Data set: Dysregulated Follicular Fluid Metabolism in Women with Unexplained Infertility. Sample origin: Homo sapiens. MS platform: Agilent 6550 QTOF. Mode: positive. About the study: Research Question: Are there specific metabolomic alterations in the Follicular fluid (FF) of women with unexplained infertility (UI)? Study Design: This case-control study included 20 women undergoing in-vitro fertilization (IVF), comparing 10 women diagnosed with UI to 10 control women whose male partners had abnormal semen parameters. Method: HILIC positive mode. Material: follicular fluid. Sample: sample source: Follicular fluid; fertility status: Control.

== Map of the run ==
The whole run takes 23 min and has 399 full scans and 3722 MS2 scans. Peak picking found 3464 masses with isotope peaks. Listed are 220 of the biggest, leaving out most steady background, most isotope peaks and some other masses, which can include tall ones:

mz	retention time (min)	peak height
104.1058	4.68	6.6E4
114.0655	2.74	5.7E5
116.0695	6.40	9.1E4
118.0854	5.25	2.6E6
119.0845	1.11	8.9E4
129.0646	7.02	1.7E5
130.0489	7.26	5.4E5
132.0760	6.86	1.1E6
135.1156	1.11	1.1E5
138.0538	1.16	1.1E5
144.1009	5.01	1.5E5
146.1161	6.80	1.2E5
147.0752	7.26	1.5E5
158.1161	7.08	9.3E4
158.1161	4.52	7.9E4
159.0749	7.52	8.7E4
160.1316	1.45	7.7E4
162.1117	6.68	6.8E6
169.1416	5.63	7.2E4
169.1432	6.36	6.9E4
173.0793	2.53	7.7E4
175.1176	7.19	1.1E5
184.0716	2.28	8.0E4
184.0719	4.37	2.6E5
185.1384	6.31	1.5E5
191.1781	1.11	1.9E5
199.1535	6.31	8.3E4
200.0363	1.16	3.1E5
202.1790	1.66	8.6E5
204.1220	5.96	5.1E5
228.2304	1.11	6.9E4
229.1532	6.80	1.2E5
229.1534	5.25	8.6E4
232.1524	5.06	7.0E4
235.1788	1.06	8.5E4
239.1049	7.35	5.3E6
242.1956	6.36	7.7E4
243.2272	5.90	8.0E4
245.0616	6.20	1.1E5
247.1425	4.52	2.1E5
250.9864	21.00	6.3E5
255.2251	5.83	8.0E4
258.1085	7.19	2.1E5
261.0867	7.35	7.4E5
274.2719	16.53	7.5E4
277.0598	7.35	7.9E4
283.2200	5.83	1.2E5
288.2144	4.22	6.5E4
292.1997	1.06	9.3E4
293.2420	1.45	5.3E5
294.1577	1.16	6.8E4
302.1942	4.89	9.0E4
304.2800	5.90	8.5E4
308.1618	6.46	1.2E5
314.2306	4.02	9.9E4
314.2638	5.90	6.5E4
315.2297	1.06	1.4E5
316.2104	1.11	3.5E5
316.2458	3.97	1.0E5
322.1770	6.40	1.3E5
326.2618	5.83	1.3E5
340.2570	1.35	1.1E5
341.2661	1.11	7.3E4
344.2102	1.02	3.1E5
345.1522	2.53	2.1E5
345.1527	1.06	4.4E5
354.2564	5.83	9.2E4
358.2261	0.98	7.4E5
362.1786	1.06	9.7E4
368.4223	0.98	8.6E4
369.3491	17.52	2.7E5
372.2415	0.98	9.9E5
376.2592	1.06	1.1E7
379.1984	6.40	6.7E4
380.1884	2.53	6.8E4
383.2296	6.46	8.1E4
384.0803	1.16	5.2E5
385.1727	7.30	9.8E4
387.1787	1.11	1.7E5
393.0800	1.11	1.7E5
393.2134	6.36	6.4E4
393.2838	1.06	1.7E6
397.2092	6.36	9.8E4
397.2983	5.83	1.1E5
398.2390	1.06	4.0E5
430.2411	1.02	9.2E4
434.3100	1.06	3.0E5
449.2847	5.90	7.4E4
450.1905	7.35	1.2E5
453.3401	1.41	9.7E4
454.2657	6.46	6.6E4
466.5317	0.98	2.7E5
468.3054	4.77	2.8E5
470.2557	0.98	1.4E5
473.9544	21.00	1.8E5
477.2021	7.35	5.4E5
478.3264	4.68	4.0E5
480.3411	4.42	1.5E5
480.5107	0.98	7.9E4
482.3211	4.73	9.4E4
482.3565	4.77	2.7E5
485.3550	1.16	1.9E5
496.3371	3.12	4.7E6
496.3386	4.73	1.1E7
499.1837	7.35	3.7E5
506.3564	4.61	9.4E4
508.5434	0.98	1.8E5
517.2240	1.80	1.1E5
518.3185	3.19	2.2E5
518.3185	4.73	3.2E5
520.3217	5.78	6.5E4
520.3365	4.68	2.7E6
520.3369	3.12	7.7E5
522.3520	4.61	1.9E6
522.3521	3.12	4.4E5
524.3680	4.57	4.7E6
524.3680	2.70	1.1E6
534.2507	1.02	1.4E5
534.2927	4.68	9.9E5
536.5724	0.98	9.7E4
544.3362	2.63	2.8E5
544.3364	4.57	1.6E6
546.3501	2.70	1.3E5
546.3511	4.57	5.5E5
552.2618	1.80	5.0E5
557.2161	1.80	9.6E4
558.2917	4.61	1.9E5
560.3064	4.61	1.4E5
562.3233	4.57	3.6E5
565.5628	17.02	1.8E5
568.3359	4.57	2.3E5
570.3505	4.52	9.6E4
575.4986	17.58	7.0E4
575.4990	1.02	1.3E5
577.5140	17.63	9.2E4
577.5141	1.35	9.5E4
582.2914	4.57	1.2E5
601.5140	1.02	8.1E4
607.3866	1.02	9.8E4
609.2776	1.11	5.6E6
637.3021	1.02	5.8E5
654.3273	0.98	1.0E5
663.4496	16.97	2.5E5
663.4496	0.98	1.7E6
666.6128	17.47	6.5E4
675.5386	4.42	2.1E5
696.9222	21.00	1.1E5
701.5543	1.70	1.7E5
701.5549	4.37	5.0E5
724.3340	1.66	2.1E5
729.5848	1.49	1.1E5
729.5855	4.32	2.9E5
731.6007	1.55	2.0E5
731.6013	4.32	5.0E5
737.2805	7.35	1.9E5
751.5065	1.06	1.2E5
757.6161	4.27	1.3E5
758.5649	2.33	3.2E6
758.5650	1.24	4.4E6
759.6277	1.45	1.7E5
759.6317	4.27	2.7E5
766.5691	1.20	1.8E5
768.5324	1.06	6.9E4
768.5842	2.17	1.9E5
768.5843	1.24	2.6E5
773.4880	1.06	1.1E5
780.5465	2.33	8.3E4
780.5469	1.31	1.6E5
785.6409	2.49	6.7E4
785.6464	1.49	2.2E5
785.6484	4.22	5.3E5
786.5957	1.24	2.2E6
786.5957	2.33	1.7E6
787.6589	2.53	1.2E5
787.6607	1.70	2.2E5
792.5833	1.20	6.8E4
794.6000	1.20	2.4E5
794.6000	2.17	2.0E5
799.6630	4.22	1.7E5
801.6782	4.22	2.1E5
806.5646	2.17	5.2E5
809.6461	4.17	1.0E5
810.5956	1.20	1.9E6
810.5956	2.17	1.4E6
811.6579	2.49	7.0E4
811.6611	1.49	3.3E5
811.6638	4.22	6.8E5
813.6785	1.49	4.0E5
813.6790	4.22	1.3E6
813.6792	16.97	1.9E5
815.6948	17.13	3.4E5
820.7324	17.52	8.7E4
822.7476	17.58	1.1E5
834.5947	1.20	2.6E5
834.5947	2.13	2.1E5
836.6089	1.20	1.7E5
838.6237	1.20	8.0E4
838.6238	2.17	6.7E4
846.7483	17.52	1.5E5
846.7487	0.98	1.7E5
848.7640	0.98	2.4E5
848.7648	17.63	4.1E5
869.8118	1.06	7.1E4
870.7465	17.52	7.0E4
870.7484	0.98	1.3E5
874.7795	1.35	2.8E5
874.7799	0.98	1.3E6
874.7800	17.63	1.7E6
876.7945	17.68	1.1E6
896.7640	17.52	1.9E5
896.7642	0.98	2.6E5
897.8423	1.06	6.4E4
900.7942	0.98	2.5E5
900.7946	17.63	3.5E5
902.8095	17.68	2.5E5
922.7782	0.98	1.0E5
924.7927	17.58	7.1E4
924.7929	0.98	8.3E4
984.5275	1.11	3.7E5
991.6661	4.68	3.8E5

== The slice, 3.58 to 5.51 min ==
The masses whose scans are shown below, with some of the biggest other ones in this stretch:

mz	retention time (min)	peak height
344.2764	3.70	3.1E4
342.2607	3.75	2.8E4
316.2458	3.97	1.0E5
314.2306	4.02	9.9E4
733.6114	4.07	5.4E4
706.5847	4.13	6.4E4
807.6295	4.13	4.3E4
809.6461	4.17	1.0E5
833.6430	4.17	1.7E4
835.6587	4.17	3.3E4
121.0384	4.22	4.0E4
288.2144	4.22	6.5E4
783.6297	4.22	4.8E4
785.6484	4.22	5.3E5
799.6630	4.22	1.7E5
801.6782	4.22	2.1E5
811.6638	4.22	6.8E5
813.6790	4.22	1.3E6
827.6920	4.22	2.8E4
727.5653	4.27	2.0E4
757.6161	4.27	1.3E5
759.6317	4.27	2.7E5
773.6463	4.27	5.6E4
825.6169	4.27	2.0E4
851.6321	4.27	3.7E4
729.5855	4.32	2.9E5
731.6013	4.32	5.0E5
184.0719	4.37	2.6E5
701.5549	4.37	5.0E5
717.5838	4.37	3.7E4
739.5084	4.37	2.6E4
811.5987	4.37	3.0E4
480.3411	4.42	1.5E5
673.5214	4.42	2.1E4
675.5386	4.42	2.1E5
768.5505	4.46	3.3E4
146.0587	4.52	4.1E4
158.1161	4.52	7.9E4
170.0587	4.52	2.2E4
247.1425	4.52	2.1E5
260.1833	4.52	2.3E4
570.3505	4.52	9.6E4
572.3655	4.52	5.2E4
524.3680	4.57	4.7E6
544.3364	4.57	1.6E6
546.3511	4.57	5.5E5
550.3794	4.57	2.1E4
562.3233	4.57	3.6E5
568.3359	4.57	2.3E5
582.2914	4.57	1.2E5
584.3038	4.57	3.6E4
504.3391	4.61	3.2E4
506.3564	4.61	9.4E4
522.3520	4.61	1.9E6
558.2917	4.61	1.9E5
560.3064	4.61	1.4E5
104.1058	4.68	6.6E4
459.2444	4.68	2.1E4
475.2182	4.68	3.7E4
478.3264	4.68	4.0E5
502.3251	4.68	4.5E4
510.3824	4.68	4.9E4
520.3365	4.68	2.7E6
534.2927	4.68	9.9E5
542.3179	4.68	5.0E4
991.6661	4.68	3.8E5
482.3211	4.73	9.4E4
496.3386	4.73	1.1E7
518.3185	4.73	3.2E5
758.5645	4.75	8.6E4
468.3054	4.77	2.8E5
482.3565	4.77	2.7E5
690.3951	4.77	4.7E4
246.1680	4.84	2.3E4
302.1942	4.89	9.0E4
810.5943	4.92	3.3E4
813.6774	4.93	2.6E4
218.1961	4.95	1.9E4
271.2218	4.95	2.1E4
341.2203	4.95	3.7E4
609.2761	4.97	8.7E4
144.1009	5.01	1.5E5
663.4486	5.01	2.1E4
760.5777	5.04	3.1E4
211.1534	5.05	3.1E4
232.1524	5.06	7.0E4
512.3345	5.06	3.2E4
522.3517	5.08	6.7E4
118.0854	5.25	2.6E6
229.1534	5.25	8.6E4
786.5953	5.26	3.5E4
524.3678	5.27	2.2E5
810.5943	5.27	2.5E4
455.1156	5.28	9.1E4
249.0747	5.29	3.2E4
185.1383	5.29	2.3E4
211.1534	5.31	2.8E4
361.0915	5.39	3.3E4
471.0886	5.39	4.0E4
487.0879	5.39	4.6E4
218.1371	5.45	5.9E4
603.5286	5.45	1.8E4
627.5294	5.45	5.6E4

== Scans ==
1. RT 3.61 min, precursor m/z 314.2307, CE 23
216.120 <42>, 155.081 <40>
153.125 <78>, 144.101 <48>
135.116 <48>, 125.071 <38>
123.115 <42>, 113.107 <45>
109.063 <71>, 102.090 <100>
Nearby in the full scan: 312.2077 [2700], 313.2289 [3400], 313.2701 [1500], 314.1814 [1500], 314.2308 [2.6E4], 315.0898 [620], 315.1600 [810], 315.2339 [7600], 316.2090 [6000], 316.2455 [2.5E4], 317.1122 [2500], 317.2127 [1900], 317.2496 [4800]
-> Fragments with one fitting formula: 144.101 C7H14NO2+, 135.116 C10H15+, 123.115 C9H15+, 113.107 C6H13N2+, 102.090 C5H12NO+. No formula scored well. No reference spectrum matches.

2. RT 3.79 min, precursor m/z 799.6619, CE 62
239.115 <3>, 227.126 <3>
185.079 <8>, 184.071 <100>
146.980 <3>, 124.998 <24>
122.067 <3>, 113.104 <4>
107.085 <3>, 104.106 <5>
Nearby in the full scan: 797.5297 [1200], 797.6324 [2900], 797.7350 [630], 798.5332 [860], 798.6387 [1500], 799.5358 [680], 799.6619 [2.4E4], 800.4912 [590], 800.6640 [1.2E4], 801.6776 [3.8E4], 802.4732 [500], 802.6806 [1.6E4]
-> [M+H]+ of SM 41:2;O2, C46H91N2O6P.
Assigned peaks: m/z 104.106 C5H14NO+; m/z 184.071 C5H15NO4P+

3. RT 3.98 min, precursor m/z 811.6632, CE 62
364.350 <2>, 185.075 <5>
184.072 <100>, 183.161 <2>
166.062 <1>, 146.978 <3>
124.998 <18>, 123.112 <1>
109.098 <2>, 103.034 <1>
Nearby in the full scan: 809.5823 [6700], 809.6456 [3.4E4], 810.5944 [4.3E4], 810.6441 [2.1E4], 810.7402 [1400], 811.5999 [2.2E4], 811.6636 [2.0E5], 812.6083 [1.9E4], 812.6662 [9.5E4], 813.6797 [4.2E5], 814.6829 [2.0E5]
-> Tentatively the lipid SM 42:3;O2 (C47H91N2O6P, [M+H]+).
Assigned peaks: m/z 124.998 C2H6O4P+; m/z 184.072 C5H15NO4P+

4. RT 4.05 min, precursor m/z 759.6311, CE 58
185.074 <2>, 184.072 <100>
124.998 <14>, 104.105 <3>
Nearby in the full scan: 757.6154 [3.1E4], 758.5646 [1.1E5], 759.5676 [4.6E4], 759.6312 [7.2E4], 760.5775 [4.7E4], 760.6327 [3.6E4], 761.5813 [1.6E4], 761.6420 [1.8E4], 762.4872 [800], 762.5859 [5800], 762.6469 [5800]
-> C43H88N2O6P+; most likely C43H87N2O6P as [M+H]+. No structure assigned.
Assigned peaks: m/z 124.998 C2H6O4P+; m/z 184.072 C5H15NO4P+

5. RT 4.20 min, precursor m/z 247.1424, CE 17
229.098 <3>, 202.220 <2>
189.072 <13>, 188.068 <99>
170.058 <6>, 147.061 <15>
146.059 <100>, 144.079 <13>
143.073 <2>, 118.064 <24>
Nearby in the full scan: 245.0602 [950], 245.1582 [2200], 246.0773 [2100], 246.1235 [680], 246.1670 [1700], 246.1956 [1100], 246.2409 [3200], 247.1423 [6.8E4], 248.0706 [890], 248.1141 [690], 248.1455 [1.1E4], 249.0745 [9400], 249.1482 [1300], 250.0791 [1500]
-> Composition C14H19N2O2+; not identified further. Likely class: Carboxylic acids and derivatives.
Assigned peaks: m/z 118.064 C8H8N+; m/z 144.079 C10H10N+; m/z 146.059 C9H8NO+; m/z 170.058 C11H8NO+; m/z 188.068 C11H10NO2+ (loss of C3H9N)

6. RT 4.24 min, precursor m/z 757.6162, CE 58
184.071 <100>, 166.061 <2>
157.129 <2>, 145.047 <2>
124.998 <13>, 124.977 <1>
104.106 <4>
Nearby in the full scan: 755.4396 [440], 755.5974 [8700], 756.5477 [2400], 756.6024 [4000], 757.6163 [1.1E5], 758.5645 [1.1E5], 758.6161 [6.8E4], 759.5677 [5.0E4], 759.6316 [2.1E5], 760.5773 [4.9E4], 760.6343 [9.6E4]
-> Level 3: SM 38:2;O2 | C43H85N2O6P | [M+H]+.
Assigned peaks: m/z 104.106 C5H14NO+; m/z 184.071 C5H15NO4P+

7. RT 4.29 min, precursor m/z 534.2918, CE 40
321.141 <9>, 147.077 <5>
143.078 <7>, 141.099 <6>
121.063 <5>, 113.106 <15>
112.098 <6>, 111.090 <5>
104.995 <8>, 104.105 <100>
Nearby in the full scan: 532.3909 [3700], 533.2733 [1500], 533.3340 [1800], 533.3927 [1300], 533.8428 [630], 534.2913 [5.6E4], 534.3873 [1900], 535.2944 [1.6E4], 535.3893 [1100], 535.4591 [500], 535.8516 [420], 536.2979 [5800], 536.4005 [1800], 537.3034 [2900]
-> Probably LPC 16:0, C24H50NO7P, as [M+K]+. This scan alone may not settle the call.
Assigned peaks: m/z 104.105 C5H14NO+; m/z 121.063 C8H9O+

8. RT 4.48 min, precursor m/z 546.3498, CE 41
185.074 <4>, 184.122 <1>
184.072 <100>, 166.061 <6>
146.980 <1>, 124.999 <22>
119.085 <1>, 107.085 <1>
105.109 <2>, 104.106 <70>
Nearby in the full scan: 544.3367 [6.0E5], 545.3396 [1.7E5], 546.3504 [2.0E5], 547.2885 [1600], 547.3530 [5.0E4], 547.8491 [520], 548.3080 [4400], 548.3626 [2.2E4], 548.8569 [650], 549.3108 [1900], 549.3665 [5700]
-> Composition C26H54NNaO7P+; not identified further. This ion alone may not settle the call.
Assigned peaks: m/z 104.106 C5H14NO+

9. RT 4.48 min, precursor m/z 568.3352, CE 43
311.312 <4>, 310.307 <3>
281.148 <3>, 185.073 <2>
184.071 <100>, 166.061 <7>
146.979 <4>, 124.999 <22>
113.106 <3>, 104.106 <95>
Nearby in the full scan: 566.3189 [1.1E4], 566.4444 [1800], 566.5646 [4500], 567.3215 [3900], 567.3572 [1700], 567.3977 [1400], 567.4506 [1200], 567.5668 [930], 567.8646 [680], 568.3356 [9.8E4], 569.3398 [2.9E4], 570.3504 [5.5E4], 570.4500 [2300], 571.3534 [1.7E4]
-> Composition C28H52NNaO7P+; not identified further. This ion alone may not settle the call.
Assigned peaks: m/z 104.106 C5H14NO+

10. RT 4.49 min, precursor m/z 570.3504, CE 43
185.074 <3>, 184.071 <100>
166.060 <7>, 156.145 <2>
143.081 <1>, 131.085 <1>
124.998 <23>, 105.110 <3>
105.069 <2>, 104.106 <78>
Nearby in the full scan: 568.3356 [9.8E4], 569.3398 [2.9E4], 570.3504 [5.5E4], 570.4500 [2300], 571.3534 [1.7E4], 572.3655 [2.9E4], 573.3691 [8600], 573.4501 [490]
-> Lipid: LPC 22:5 (C30H52NO7P, [M+H]+).
Assigned peaks: m/z 104.106 C5H14NO+; m/z 124.998 C2H6O4P+; m/z 166.060 C5H13NO3P+; m/z 184.071 C5H15NO4P+

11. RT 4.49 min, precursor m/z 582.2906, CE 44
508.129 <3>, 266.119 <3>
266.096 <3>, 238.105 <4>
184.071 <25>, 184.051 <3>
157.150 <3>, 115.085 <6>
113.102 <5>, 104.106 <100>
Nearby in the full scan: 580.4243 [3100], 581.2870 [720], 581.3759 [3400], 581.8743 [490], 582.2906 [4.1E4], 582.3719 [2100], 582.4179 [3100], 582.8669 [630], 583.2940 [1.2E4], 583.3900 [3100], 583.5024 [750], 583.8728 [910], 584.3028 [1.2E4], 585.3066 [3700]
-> Composition C28H50KNO7P+; not identified further. This ion alone may not settle the call.
Assigned peaks: m/z 104.106 C5H14NO+; m/z 184.071 C5H15NO4P+; m/z 238.105 C12H16NO4+

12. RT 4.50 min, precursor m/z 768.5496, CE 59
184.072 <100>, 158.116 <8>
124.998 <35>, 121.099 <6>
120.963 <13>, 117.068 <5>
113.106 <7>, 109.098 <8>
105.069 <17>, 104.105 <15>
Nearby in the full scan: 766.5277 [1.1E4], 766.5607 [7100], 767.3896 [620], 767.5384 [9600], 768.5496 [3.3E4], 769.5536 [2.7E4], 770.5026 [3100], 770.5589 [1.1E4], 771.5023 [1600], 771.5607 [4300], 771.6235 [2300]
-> Fragments with one fitting formula: 113.106 C6H13N2+, 105.069 C8H9+. No formula scored well. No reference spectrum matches.

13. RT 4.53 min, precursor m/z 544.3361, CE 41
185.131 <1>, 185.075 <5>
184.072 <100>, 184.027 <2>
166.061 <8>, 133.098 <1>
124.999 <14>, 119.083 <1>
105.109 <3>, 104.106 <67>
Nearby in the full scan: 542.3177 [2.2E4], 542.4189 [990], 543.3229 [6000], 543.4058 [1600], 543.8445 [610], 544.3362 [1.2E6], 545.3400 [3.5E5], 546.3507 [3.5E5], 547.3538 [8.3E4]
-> Level 3: LPC 20:4 | C28H50NO7P | [M+H]+.
Assigned peaks: m/z 104.106 C5H14NO+; m/z 124.999 C2H6O4P+; m/z 166.061 C5H13NO3P+; m/z 184.072 C5H15NO4P+

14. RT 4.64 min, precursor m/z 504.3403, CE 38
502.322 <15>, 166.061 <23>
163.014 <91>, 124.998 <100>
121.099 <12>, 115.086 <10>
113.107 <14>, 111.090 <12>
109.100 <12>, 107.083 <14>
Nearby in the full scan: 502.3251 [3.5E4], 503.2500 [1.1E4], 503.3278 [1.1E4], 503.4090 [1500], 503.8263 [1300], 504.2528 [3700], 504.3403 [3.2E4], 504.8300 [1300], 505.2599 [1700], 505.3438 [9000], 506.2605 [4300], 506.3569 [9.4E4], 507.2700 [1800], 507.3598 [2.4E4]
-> Best ion formula, uncertain: C26H51NO6P+. This ion alone may not settle the call.
Assigned peaks: m/z 109.100 C8H13+; m/z 121.099 C9H13+; m/z 124.998 C2H6O4P+; m/z 163.014 C5H8O4P+; m/z 166.061 C5H13NO3P+

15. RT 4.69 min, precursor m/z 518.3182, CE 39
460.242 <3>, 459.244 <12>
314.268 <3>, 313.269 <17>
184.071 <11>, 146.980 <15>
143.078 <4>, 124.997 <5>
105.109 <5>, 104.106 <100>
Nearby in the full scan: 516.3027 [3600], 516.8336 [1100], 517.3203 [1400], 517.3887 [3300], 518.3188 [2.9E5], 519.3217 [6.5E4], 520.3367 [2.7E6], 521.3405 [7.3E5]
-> This mass peaks at the same time as that of scan 7, and together they fit one molecule, C24H50NO7P, as [M+K]+ there and [M+Na]+ here. [M+Na]+ of LPC 16:0, C24H50NO7P.
Assigned peaks: m/z 104.106 C5H14NO+; m/z 146.980 C2H5NaO4P+; m/z 459.244 C21H41NaO7P+ (loss of C3H9N)

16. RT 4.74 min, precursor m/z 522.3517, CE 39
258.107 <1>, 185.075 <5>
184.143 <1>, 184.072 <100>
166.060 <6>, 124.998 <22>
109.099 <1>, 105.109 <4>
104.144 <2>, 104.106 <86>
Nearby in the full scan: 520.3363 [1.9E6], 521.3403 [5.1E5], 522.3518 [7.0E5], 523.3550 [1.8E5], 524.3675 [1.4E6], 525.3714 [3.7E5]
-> LPC 18:1, C26H52NO7P, [M+H]+; lysophosphatidylcholine by its class-specific fragments.
Assigned peaks: m/z 104.106 C5H14NO+; m/z 124.998 C2H6O4P+; m/z 184.072 C5H15NO4P+

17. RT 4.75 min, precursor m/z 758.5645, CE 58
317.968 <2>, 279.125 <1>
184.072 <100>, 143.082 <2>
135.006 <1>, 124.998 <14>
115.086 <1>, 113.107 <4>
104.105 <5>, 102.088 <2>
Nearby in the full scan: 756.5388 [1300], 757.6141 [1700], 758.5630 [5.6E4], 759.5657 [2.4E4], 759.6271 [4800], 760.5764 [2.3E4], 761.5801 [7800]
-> phosphatidylcholine; PC 34:2; C42H80NO8P; [M+H]+. Only the total of carbons and double bonds is known.
Assigned peaks: m/z 124.998 C2H6O4P+; m/z 184.072 C5H15NO4P+

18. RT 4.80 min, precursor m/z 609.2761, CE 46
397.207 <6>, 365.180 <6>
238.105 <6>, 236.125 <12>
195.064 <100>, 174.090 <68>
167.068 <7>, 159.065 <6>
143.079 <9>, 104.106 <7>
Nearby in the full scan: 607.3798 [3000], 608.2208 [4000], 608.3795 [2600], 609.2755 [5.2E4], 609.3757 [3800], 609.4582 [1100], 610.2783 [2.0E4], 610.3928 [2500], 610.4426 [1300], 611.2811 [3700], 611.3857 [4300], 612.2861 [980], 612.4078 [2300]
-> Reserpine, COC(=O)C1C2CC3c4[nH]c5cc(OC)ccc5c4CCN3CC2CC(OC(=O)c2cc(OC)c(OC)c(OC)c2)C1OC or a close isomer (C33H40N2O9, [M+H]+). Likely class: Corynanthean-type alkaloids.
Chance of each structure for C33H40N2O9 [M+H]+: 44% Reserpine, COC(=O)C1C2CC3c4[nH]c5cc(OC)ccc5c4CCN3CC2CC(OC(=O)c2cc(OC)c(OC)c(OC)c2)C1OC; 9% Methoserpidine, COC(=O)C1C2CC3c4[nH]c5ccc(OC)cc5c4CCN3CC2CC(OC(=O)c2cc(OC)c(OC)c(OC)c2)C1OC; 47% other
Assigned peaks: m/z 104.106 C5H14NO+; m/z 167.068 C9H11O3+; m/z 174.090 C11H12NO+; m/z 195.064 C10H11O4+; m/z 236.125 C13H18NO3+; m/z 238.105 C12H16NO4+

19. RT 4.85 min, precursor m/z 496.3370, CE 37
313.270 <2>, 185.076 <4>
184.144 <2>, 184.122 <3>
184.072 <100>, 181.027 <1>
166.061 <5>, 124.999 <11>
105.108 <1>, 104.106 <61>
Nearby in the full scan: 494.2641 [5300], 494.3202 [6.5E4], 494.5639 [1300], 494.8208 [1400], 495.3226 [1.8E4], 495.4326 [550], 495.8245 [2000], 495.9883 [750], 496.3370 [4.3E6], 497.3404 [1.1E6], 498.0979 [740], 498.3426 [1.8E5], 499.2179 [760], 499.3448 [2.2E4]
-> This mass peaks at the same time as that of scan 7, and together they fit one molecule, C24H50NO7P, as [M+K]+ there and [M+H]+ here. Level 3: LPC 16:0 | C24H50NO7P | [M+H]+.
Assigned peaks: m/z 104.106 C5H14NO+; m/z 124.999 C2H6O4P+; m/z 166.061 C5H13NO3P+; m/z 184.072 C5H15NO4P+

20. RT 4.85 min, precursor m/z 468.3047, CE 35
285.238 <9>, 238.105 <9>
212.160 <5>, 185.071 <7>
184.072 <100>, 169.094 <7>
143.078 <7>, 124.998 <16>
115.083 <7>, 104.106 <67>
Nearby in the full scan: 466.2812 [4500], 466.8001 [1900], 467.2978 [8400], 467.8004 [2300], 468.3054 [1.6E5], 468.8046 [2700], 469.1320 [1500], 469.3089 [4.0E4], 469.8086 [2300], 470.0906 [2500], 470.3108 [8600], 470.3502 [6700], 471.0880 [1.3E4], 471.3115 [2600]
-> Level 3: LPC 14:0 | C22H46NO7P | [M+H]+.
Assigned peaks: m/z 104.106 C5H14NO+; m/z 184.072 C5H15NO4P+; m/z 238.105 C12H16NO4+

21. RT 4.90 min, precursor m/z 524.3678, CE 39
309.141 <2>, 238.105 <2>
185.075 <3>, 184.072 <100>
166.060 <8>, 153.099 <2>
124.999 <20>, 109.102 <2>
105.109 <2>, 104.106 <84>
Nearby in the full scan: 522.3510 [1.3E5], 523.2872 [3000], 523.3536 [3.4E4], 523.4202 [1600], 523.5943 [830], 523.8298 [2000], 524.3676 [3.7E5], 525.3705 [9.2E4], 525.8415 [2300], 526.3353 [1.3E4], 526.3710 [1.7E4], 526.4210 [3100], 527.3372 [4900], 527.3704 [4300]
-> This mass peaks at the same time as that of scan 8, and the two masses fit one molecule, C26H54NO7P, as [M+Na]+ there and [M+H]+ here. Level 3: LPC 18:0 | C26H54NO7P | [M+H]+.
Assigned peaks: m/z 104.106 C5H14NO+; m/z 124.999 C2H6O4P+; m/z 184.072 C5H15NO4P+

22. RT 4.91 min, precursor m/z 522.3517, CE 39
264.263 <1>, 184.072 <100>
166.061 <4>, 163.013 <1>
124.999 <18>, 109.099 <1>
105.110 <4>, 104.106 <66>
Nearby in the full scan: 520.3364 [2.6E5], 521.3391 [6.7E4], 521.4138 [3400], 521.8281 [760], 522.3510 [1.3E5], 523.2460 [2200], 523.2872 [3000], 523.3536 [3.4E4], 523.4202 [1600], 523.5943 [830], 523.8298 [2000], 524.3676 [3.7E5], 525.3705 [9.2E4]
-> Lipid: LPC 18:1 (C26H52NO7P, [M+H]+).
Assigned peaks: m/z 104.106 C5H14NO+; m/z 124.999 C2H6O4P+; m/z 184.072 C5H15NO4P+

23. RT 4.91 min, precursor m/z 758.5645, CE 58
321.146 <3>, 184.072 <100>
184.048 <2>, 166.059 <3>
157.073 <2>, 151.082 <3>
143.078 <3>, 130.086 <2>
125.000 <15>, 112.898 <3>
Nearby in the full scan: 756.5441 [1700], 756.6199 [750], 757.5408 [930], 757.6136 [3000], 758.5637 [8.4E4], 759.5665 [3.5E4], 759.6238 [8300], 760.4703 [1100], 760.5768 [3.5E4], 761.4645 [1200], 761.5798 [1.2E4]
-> Level 3: PC 34:2 | C42H80NO8P | [M+H]+. Only the total of carbons and double bonds is known.
Assigned peaks: m/z 184.072 C5H15NO4P+

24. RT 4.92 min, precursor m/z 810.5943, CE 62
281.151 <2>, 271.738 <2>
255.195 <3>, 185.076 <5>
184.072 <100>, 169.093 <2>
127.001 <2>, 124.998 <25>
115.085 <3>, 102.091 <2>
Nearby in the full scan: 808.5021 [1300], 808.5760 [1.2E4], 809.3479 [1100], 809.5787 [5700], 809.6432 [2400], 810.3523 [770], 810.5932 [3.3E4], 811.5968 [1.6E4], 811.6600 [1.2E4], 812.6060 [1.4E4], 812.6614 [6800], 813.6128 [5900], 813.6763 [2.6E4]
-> phosphatidylcholine; PC 38:4; C46H84NO8P; [M+H]+.
Assigned peaks: m/z 124.998 C2H6O4P+; m/z 184.072 C5H15NO4P+

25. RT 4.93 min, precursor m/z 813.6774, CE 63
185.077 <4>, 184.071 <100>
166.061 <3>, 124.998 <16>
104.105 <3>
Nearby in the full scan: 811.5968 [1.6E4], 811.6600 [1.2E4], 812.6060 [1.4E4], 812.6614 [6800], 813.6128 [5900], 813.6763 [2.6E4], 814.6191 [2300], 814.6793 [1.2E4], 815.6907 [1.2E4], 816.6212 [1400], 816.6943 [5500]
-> SM 42:2;O2, C47H93N2O6P, [M+H]+; sphingomyelin by its class-specific fragments. Only the total of carbons and double bonds is known.
Assigned peaks: m/z 124.998 C2H6O4P+; m/z 184.071 C5H15NO4P+

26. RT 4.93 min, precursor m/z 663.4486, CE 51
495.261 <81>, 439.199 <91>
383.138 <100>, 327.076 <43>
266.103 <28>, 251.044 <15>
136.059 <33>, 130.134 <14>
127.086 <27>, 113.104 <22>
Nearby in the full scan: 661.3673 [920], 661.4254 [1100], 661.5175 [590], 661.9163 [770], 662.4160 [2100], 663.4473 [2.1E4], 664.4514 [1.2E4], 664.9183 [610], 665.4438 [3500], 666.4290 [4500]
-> Composition C42H64O4P+; not identified further.
Assigned peaks: m/z 251.044 C12H12O4P+; m/z 327.076 C18H16O4P+; m/z 383.138 C22H24O4P+; m/z 439.199 C26H32O4P+; m/z 495.261 C30H40O4P+

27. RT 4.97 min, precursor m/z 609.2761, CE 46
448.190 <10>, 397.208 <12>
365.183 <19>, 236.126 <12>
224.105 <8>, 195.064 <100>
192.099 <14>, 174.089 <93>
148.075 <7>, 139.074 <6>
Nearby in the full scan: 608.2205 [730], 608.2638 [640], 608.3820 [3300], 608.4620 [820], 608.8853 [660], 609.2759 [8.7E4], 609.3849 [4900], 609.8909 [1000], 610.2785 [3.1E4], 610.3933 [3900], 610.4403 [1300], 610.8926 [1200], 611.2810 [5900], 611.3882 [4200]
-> Tentative: Reserpine (C33H40N2O9, [M+H]+), COC(=O)C1C2CC3c4[nH]c5cc(OC)ccc5c4CCN3CC2CC(OC(=O)c2cc(OC)c(OC)c(OC)c2)C1OC, or a close isomer.
Assigned peaks: m/z 148.075 C9H10NO+; m/z 174.089 C11H12NO+; m/z 195.064 C10H11O4+; m/z 236.126 C13H18NO3+; m/z 365.183 C22H25N2O3+

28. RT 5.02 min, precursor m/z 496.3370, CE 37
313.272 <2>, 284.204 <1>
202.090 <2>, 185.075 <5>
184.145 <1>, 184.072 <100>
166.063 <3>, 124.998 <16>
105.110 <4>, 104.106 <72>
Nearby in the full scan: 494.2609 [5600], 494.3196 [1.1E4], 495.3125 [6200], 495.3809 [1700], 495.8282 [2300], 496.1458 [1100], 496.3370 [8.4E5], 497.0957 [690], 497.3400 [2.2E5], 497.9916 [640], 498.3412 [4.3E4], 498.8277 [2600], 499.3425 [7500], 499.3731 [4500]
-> This mass peaks at the same time as that of scan 7, and together they fit one molecule, C24H50NO7P, as [M+K]+ there and [M+H]+ here. Lipid: LPC 16:0 (C24H50NO7P, [M+H]+).
Assigned peaks: m/z 104.106 C5H14NO+; m/z 124.998 C2H6O4P+; m/z 184.072 C5H15NO4P+

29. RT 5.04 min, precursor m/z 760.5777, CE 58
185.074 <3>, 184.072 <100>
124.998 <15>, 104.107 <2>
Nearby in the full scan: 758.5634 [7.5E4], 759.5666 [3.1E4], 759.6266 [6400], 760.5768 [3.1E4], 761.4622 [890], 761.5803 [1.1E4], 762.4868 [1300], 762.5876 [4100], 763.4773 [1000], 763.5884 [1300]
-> C42H83NO8P+; most likely C42H82NO8P as [M+H]+. No structure assigned.
Assigned peaks: m/z 124.998 C2H6O4P+; m/z 184.072 C5H15NO4P+

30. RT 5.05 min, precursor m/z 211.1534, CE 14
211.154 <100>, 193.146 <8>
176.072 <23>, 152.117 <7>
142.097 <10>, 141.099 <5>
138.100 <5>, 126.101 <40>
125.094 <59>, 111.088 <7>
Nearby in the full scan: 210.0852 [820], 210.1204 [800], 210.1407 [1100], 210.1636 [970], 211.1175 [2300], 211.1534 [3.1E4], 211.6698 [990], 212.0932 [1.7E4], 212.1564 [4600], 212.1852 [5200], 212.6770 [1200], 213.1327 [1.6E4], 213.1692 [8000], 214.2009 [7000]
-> Fragments with one fitting formula: 152.117 C8H14N3+. No formula scored well. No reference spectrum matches.

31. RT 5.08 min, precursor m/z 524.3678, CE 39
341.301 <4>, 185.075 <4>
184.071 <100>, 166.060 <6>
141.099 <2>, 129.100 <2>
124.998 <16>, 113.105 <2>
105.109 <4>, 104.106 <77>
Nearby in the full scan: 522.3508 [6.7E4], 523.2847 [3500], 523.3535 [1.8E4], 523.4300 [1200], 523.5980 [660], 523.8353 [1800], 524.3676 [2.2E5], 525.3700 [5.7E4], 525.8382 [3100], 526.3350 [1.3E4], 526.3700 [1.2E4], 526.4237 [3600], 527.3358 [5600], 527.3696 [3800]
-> [M+H]+ of LPC 18:0, C26H54NO7P (rule-based lipid annotation).
Assigned peaks: m/z 104.106 C5H14NO+; m/z 124.998 C2H6O4P+; m/z 184.071 C5H15NO4P+

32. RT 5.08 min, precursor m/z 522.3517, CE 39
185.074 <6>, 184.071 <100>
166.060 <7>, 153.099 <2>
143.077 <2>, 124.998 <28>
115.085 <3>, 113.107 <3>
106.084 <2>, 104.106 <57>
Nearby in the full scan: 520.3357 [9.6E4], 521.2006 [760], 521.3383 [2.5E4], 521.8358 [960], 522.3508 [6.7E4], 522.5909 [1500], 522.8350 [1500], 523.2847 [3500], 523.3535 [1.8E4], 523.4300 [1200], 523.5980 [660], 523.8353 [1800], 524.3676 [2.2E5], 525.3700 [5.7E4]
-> [M+H]+ of LPC 18:1, C26H52NO7P (rule-based lipid annotation).
Assigned peaks: m/z 104.106 C5H14NO+; m/z 124.998 C2H6O4P+; m/z 184.071 C5H15NO4P+

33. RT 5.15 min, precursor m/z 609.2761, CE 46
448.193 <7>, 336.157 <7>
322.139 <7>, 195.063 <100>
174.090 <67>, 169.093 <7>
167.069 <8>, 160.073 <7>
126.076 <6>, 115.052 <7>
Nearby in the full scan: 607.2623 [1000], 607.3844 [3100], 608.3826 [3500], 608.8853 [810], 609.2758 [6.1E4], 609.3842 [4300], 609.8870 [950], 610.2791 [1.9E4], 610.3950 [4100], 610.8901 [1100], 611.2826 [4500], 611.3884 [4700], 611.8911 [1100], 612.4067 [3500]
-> Formula C33H40N2O9, ion [M+H]+. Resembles Reserpine (COC(=O)C1C2CC3c4[nH]c5cc(OC)ccc5c4CCN3CC2CC(OC(=O)c2cc(OC)c(OC)c(OC)c2)C1OC) but not peak for peak; possibly an isomer.
Assigned peaks: m/z 167.069 C9H11O3+; m/z 174.090 C11H12NO+; m/z 195.063 C10H11O4+; m/z 336.157 C21H22NO3+

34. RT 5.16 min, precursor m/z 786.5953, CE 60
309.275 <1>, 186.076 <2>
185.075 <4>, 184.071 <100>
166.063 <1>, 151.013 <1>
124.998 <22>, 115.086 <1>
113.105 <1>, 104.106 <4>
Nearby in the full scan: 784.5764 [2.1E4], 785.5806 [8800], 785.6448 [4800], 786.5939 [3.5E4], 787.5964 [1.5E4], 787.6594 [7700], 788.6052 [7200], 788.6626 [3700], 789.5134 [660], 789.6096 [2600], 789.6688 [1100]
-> Level 3: PC 36:2 | C44H84NO8P | [M+H]+.
Assigned peaks: m/z 124.998 C2H6O4P+; m/z 184.071 C5H15NO4P+

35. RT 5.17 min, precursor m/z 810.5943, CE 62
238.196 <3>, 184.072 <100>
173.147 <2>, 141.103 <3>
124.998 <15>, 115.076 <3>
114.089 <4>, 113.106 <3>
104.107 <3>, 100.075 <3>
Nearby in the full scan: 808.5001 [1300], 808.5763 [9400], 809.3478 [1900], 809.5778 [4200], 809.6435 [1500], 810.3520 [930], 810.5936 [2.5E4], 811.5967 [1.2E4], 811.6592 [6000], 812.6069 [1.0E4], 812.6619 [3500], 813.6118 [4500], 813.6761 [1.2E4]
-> Lipid: PC 38:4 (C46H84NO8P, [M+H]+). Only the total of carbons and double bonds is known.
Assigned peaks: m/z 184.072 C5H15NO4P+

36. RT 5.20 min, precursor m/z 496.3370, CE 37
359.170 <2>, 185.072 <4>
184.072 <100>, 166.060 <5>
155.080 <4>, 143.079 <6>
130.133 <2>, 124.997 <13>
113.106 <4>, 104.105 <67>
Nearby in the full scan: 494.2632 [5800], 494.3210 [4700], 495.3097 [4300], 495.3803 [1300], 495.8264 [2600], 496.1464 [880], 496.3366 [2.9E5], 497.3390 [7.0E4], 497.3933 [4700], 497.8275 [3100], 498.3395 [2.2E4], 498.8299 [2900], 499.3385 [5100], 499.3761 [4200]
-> This mass peaks at the same time as that of scan 7, and the two masses fit one molecule, C24H50NO7P, as [M+K]+ there and [M+H]+ here. LPC 16:0, C24H50NO7P, [M+H]+; lysophosphatidylcholine by its class-specific fragments.
Assigned peaks: m/z 104.105 C5H14NO+; m/z 166.060 C5H13NO3P+; m/z 184.072 C5H15NO4P+

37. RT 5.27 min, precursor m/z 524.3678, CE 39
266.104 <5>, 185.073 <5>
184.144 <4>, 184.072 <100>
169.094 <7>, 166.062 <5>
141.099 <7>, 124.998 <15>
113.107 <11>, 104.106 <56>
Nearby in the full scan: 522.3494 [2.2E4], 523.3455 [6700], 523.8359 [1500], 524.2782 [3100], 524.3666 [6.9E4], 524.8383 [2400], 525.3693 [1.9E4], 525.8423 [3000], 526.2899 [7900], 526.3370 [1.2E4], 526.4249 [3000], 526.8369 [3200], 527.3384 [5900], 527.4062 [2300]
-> Lipid: LPC 18:0 (C26H54NO7P, [M+H]+).
Assigned peaks: m/z 104.106 C5H14NO+; m/z 166.062 C5H13NO3P+; m/z 184.072 C5H15NO4P+

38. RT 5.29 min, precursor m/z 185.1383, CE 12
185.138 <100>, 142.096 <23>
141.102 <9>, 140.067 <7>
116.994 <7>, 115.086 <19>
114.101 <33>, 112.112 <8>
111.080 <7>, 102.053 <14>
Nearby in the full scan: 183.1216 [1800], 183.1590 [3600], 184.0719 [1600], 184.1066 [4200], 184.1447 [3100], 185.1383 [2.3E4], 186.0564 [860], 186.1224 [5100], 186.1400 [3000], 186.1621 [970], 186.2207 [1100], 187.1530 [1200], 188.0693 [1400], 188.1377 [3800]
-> Fragments with one fitting formula: 142.096 C6H12N3O+, 115.086 C5H11N2O+, 114.101 C5H12N3+. Formula candidates: C8H17N4O+ 0.16. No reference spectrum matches.

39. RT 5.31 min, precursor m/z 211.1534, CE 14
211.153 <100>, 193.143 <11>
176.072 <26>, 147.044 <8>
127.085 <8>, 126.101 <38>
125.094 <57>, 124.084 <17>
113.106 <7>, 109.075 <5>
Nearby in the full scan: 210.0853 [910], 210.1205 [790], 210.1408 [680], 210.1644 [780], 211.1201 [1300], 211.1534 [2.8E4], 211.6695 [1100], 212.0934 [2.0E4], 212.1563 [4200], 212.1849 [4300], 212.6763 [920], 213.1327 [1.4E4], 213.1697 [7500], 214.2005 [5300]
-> Mass differences fit H2O to 193.143. Fragments with one fitting formula: 126.101 C6H12N3+, 113.106 C6H13N2+, 109.075 C6H9N2+. No formula scored well. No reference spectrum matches.

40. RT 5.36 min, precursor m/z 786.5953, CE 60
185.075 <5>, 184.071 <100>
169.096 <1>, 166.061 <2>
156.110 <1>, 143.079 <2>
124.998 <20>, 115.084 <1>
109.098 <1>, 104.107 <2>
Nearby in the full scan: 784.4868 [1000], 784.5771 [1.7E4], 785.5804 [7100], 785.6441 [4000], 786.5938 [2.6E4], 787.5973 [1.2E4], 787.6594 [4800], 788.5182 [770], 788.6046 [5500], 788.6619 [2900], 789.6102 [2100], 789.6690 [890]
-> [M+H]+ of PC 36:2, C44H84NO8P (rule-based lipid annotation).
Assigned peaks: m/z 124.998 C2H6O4P+; m/z 184.071 C5H15NO4P+

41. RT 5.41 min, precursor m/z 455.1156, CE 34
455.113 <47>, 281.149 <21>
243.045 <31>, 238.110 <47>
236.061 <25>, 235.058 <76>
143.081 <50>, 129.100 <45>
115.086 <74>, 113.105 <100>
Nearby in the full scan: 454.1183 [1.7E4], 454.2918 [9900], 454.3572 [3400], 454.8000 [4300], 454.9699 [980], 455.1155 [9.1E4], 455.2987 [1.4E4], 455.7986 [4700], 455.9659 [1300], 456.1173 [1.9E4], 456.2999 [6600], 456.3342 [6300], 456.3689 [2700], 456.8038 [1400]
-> Fragments with one fitting formula: 143.081 C6H11N2O2+, 115.086 C5H11N2O+. No formula scored well. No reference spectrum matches.

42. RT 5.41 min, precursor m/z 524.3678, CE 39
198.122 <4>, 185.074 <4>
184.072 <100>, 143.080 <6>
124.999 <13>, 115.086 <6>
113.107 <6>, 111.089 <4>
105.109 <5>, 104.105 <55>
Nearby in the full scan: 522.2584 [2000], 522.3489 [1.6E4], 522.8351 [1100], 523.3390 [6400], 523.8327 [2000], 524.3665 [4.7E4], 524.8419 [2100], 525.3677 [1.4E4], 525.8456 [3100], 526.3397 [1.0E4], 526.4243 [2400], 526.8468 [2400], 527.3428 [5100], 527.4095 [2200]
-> Level 3: LPC 18:0 | C26H54NO7P | [M+H]+.
Assigned peaks: m/z 104.105 C5H14NO+; m/z 124.999 C2H6O4P+; m/z 184.072 C5H15NO4P+

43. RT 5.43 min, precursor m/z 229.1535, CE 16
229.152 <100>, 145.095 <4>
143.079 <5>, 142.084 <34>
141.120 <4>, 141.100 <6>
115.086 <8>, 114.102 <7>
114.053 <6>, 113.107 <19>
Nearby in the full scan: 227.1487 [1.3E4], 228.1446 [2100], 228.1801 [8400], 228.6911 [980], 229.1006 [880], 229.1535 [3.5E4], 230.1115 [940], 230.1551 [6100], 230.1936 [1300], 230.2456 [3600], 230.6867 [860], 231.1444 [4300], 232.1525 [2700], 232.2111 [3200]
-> Tentatively Tmap, CC(C(=O)N1CCCC1C(=O)[O-])[N+](C)(C)C (C11H21N2O3, [M]+). This scan alone may not settle the call.
Chance of each structure for C11H20N2O3 [M]+: 62% Tmap, CC(C(=O)N1CCCC1C(=O)[O-])[N+](C)(C)C; 38% other
Assigned peaks: m/z 113.107 C6H13N2+; m/z 114.053 C5H8NO2+; m/z 115.086 C5H11N2O+; m/z 141.100 C7H13N2O+ (loss of C4H8O2); m/z 142.084 C7H12NO2+ (loss of C4H9NO); m/z 145.095 C6H13N2O2+ (loss of C5H8O); m/z 229.152 precursor

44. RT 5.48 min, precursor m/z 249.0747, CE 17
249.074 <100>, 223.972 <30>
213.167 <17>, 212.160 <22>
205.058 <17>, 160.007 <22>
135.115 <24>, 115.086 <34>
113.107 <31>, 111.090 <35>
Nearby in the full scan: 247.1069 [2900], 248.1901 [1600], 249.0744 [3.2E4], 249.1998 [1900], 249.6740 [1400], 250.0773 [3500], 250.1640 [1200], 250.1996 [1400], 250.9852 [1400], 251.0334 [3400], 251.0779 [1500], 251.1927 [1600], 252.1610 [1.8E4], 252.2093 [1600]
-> Fragments with one fitting formula: 115.086 C5H11N2O+. No formula scored well. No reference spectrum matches.

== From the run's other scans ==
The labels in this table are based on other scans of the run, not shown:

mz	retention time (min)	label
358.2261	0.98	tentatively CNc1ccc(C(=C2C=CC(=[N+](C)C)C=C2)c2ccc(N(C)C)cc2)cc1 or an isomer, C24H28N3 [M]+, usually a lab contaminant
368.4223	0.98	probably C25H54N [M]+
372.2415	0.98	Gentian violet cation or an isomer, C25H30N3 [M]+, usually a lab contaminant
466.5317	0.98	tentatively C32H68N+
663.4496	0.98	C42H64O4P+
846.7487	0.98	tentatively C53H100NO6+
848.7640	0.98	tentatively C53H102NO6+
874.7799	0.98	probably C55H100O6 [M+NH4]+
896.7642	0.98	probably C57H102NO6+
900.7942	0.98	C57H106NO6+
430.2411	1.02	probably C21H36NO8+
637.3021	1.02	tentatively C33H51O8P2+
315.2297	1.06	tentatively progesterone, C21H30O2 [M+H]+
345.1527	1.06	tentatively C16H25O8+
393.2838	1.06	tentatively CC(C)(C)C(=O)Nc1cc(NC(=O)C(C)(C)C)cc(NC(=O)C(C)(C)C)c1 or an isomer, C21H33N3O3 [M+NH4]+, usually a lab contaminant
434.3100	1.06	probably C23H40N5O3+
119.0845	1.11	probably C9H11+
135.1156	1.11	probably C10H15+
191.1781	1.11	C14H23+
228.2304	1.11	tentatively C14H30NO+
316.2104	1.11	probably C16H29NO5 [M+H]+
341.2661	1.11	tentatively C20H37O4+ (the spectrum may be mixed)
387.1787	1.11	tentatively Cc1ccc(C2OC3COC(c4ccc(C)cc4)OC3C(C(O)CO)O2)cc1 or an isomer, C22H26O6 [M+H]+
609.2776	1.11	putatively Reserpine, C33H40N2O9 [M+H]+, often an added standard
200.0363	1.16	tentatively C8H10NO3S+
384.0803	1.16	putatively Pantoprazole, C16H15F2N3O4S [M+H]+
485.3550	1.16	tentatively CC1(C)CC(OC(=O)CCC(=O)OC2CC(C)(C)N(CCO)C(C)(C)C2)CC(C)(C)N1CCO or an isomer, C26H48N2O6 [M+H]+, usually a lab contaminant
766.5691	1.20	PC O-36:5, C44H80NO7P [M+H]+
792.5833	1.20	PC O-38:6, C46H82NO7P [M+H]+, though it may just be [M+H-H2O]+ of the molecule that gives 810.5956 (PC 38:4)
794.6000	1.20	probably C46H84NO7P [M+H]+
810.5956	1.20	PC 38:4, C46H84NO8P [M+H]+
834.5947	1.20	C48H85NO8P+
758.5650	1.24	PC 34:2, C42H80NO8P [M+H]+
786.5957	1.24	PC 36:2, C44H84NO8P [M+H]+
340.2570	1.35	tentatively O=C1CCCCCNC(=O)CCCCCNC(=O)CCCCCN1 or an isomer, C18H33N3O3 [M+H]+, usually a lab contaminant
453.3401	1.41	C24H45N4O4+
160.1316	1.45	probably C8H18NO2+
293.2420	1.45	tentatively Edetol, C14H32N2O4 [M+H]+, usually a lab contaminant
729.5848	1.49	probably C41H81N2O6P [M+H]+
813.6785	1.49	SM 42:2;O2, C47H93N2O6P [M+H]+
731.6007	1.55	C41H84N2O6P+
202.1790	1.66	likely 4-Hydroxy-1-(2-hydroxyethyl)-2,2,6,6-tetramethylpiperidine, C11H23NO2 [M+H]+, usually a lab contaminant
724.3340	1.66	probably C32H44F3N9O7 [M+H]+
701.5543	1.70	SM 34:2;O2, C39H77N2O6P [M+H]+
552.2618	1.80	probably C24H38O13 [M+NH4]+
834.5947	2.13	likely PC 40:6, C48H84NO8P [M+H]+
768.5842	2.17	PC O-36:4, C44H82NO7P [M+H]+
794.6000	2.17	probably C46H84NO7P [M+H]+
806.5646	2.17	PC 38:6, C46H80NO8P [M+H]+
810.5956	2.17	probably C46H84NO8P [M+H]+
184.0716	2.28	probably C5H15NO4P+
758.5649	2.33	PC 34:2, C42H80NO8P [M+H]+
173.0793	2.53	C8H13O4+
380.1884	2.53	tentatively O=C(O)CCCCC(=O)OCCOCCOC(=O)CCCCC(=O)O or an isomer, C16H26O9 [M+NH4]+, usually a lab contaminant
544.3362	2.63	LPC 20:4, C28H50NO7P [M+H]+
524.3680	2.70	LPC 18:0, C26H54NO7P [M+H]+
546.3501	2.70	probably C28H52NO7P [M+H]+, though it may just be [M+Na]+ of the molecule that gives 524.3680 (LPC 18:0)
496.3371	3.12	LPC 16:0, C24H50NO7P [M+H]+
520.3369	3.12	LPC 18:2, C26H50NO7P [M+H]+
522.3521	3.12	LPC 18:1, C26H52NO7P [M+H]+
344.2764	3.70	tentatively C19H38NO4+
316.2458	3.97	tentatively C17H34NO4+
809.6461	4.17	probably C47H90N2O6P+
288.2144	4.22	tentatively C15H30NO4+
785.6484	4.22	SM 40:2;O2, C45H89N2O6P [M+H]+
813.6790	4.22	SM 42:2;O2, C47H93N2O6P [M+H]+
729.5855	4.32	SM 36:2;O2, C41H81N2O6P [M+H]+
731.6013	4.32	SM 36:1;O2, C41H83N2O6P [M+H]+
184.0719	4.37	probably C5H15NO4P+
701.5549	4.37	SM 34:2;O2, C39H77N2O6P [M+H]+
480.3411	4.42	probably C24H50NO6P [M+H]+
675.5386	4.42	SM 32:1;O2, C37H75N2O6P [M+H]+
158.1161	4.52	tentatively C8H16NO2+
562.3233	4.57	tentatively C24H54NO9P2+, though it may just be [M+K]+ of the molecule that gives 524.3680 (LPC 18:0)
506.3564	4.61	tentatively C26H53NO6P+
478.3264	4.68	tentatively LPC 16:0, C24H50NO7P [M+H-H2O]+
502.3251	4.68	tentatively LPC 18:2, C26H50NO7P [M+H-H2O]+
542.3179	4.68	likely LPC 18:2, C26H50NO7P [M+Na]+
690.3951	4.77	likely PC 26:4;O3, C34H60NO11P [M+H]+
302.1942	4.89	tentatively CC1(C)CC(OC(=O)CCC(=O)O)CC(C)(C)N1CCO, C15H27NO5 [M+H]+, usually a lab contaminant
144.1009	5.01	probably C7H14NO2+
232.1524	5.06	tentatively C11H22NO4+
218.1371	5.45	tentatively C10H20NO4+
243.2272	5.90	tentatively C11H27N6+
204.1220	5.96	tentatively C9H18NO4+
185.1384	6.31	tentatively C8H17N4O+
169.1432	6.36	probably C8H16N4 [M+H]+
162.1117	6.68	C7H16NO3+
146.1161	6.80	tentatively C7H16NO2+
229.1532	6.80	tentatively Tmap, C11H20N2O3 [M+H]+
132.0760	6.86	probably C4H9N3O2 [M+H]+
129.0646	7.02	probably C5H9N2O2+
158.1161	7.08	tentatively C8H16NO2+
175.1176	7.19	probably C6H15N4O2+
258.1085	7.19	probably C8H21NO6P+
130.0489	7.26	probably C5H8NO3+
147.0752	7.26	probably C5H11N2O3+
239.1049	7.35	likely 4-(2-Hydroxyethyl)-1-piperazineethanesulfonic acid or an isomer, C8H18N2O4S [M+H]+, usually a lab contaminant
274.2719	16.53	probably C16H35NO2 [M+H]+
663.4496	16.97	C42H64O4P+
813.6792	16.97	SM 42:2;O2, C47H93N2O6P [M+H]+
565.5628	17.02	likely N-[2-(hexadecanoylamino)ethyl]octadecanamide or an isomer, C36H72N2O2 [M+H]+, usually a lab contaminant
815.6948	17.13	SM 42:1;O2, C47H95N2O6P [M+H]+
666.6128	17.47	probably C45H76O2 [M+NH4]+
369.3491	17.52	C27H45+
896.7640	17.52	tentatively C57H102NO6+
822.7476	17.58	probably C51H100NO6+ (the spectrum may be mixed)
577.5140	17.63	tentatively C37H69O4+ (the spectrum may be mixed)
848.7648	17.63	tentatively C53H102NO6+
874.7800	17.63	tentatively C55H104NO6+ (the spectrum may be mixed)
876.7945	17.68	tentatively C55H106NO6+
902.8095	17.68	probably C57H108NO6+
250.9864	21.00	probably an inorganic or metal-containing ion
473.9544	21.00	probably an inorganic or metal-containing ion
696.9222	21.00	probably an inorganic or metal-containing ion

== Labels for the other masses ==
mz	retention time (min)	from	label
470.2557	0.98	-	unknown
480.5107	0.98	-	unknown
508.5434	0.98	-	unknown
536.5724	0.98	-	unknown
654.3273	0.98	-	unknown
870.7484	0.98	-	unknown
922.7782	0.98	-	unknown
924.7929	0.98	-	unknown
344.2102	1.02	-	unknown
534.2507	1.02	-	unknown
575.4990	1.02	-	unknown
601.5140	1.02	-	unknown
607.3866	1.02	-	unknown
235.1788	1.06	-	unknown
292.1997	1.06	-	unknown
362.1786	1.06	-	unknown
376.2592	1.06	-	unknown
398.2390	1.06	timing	probably [M+Na]+ of the molecule that gives 393.2838 (C21H33N3O3), usually a lab contaminant
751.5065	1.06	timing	probably [2M+H]+ of the molecule that gives 393.2838 (C21H33N3O3), usually a lab contaminant
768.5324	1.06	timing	probably [2M+NH4]+ of the molecule that gives 393.2838 (C21H33N3O3), usually a lab contaminant
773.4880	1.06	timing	probably [2M+Na]+ of the molecule that gives 393.2838 (C21H33N3O3), usually a lab contaminant
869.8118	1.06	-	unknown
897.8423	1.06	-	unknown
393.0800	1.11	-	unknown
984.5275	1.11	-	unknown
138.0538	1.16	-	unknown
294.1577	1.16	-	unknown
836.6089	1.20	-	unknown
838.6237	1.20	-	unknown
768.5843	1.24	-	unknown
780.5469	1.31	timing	probably [M+Na]+ of the molecule that gives 758.5650 (PC 34:2)
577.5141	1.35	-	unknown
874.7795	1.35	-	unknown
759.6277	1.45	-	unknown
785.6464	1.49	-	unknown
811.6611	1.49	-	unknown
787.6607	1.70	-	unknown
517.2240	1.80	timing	probably [M+H-H2O]+ of the molecule that gives 552.2618 (C24H38O13)
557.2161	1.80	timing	probably [M+Na]+ of the molecule that gives 552.2618 (C24H38O13)
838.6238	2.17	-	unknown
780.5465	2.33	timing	probably [M+Na]+ of the molecule that gives 758.5649 (PC 34:2)
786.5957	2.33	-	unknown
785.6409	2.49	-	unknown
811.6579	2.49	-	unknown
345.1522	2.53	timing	probably [M+H-H2O]+ of the molecule that gives 380.1884 (tentatively O=C(O)CCCCC(=O)OCCOCCOC(=O)CCCCC(=O)O or an isomer), usually a lab contaminant
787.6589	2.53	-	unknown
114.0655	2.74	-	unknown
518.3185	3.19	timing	probably [M+Na]+ of the molecule that gives 496.3371 (LPC 16:0)
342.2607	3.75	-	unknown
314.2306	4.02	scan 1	unknown
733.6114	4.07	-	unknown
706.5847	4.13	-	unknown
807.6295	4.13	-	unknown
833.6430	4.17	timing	probably [M+Na]+ of the molecule that gives 811.6638 (tentatively SM 42:3;O2)
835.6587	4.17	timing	probably [M+Na]+ of the molecule that gives 813.6790 (SM 42:2;O2)
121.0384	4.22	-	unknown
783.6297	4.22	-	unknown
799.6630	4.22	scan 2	SM 41:2;O2, C46H91N2O6P [M+H]+
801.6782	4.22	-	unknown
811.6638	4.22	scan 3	tentatively SM 42:3;O2, C47H91N2O6P [M+H]+
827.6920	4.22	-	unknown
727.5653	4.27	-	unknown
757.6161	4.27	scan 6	SM 38:2;O2, C43H85N2O6P [M+H]+
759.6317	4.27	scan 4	probably C43H87N2O6P [M+H]+
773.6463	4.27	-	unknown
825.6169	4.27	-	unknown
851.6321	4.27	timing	probably [M+K]+ of the molecule that gives 813.6790 (SM 42:2;O2)
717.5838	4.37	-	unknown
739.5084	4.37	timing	probably [M+K]+ of the molecule that gives 701.5549 (SM 34:2;O2)
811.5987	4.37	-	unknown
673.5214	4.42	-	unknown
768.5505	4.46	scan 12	unknown
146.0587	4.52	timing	probably an in-source fragment of the molecule that gives 247.1425 (C14H19N2O2+)
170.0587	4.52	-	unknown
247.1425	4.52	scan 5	C14H19N2O2+
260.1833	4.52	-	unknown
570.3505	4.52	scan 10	LPC 22:5, C30H52NO7P [M+H]+
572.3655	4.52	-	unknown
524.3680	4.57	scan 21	LPC 18:0, C26H54NO7P [M+H]+
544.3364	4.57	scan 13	LPC 20:4, C28H50NO7P [M+H]+
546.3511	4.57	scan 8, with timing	probably [M+Na]+ of the molecule that gives 524.3680 (LPC 18:0)
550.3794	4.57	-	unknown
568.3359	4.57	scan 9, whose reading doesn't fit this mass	unknown
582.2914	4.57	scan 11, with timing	probably [M+K]+ of the molecule that gives 544.3364 (LPC 20:4)
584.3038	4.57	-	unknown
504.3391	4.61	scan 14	tentatively C26H51NO6P+
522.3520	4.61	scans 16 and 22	LPC 18:1, C26H52NO7P [M+H]+
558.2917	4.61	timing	probably [M+K]+ of the molecule that gives 542.3179 (likely LPC 18:2)
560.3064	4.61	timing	probably [M+K]+ of the molecule that gives 522.3520 (LPC 18:1)
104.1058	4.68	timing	probably an in-source fragment of the molecule that gives 522.3520 (LPC 18:1)
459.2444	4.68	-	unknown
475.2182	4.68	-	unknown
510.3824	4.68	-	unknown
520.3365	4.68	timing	probably [M+H]+ of the molecule that gives 542.3179 (likely LPC 18:2)
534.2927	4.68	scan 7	likely LPC 16:0, C24H50NO7P [M+K]+
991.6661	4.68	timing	probably [2M+H]+ of the molecule that gives 534.2927 (likely LPC 16:0)
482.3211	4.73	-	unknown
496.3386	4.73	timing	probably [M+H]+ of the molecule that gives 534.2927 (likely LPC 16:0)
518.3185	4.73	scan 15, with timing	probably [M+Na]+ of the molecule that gives 534.2927 (likely LPC 16:0)
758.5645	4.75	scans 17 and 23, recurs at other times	PC 34:2, C42H80NO8P [M+H]+ (perhaps background, or a peak's tail)
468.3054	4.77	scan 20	LPC 14:0, C22H46NO7P [M+H]+
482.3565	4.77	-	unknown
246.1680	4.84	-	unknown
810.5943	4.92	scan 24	PC 38:4, C46H84NO8P [M+H]+
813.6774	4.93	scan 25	SM 42:2;O2, C47H93N2O6P [M+H]+
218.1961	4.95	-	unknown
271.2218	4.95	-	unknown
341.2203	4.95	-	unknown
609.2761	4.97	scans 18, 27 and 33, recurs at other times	Reserpine or an isomer, C33H40N2O9 [M+H]+, often an added standard (perhaps background, or a peak's tail)
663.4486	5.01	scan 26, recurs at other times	C42H64O4P+ (perhaps background, or a peak's tail)
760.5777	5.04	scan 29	probably C42H82NO8P [M+H]+
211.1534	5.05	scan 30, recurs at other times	unknown (perhaps background, or a peak's tail)
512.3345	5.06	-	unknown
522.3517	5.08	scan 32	LPC 18:1, C26H52NO7P [M+H]+
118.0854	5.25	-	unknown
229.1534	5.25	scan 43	tentatively Tmap, C11H21N2O3 [M]+
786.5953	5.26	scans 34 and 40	PC 36:2, C44H84NO8P [M+H]+
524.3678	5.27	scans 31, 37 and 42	LPC 18:0, C26H54NO7P [M+H]+
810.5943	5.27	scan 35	PC 38:4, C46H84NO8P [M+H]+
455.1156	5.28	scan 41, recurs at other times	unknown (perhaps background, or a peak's tail)
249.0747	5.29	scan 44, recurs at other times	unknown (perhaps background, or a peak's tail)
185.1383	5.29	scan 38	unknown
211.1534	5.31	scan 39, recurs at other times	unknown (perhaps background, or a peak's tail)
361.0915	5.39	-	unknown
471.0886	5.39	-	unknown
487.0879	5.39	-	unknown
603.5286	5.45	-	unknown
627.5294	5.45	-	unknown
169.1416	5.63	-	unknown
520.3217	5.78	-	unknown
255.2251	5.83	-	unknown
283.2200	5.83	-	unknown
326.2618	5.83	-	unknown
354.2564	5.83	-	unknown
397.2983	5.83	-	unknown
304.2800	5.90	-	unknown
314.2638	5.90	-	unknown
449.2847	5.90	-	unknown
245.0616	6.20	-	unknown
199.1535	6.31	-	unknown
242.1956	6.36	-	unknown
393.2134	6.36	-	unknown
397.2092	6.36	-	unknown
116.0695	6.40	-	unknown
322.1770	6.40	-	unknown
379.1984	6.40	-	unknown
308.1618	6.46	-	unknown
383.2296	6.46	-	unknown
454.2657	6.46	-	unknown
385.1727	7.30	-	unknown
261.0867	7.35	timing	probably [M+Na]+ of the molecule that gives 239.1049 (C8H18N2O4S), usually a lab contaminant
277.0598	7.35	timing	probably [M+K]+ of the molecule that gives 239.1049 (C8H18N2O4S), usually a lab contaminant
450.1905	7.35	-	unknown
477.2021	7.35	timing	probably [2M+H]+ of the molecule that gives 239.1049 (C8H18N2O4S), usually a lab contaminant
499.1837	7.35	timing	probably [2M+Na]+ of the molecule that gives 239.1049 (C8H18N2O4S), usually a lab contaminant
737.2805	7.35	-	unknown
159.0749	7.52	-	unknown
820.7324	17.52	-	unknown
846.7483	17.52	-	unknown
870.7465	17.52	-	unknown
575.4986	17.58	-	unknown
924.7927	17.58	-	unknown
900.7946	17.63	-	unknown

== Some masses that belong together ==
- At 1.06 min, 5 masses probably come from one molecule, tentatively CC(C)(C)C(=O)Nc1cc(NC(=O)C(C)(C)C)cc(NC(=O)C(C)(C)C)c1 or an isomer (C21H33N3O3), usually a lab contaminant: 393.2838 [M+NH4]+, 398.2390 [M+Na]+, 751.5065 [2M+H]+, 773.4880 [2M+Na]+ and 768.5324 [2M+NH4]+.
- At 1.24 min, 2 masses probably come from one molecule, PC 34:2 (C42H80NO8P): 758.5650 [M+H]+ and 780.5469 [M+Na]+.
- At 1.80 min, 3 masses probably come from one molecule, C24H38O13: 552.2618 [M+NH4]+, 557.2161 [M+Na]+ and 517.2240 [M+H-H2O]+.
- At 2.33 min, 2 masses probably come from one molecule, PC 34:2 (C42H80NO8P): 758.5649 [M+H]+ and 780.5465 [M+Na]+.
- At 2.53 min, 2 masses probably come from one molecule, tentatively O=C(O)CCCCC(=O)OCCOCCOC(=O)CCCCC(=O)O or an isomer (C16H26O9), usually a lab contaminant: 380.1884 [M+NH4]+ and 345.1522 [M+H-H2O]+.
- At 3.12 min, 2 masses probably come from one molecule, LPC 16:0 (C24H50NO7P): 496.3371 [M+H]+ and 518.3185 [M+Na]+.
- At 4.22 min, 3 masses probably come from one molecule, SM 42:2;O2 (C47H93N2O6P): 813.6790 [M+H]+, 835.6587 [M+Na]+ and 851.6321 [M+K]+.
- At 4.22 min, 2 masses probably come from one molecule, tentatively SM 42:3;O2 (C47H91N2O6P): 811.6638 [M+H]+ and 833.6430 [M+Na]+.
- At 4.37 min, 2 masses probably come from one molecule, SM 34:2;O2 (C39H77N2O6P): 701.5549 [M+H]+ and 739.5084 [M+K]+.
- At 4.57 min, 2 masses probably come from one molecule, LPC 18:0 (C26H54NO7P): 524.3680 [M+H]+ and 546.3511 [M+Na]+.
- At 4.57 min, 2 masses probably come from one molecule, LPC 20:4 (C28H50NO7P): 544.3364 [M+H]+ and 582.2914 [M+K]+.
- At 4.61 min, 3 masses probably come from one molecule, LPC 18:1 (C26H52NO7P): 522.3520 [M+H]+, 560.3064 [M+K]+ and 104.1058 fragment.
- At 4.68 min, 4 masses probably come from one molecule, likely LPC 16:0 (C24H50NO7P): 534.2927 [M+K]+, 496.3386 [M+H]+, 518.3185 [M+Na]+ and 991.6661 [2M+H]+.
- At 4.68 min, 3 masses probably come from one molecule, likely LPC 18:2 (C26H50NO7P): 542.3179 [M+Na]+, 520.3365 [M+H]+ and 558.2917 [M+K]+.
- At 7.35 min, 5 masses probably come from one molecule, likely 4-(2-Hydroxyethyl)-1-piperazineethanesulfonic acid or an isomer (C8H18N2O4S), usually a lab contaminant: 239.1049 [M+H]+, 261.0867 [M+Na]+, 277.0598 [M+K]+, 477.2021 [2M+H]+ and 499.1837 [2M+Na]+.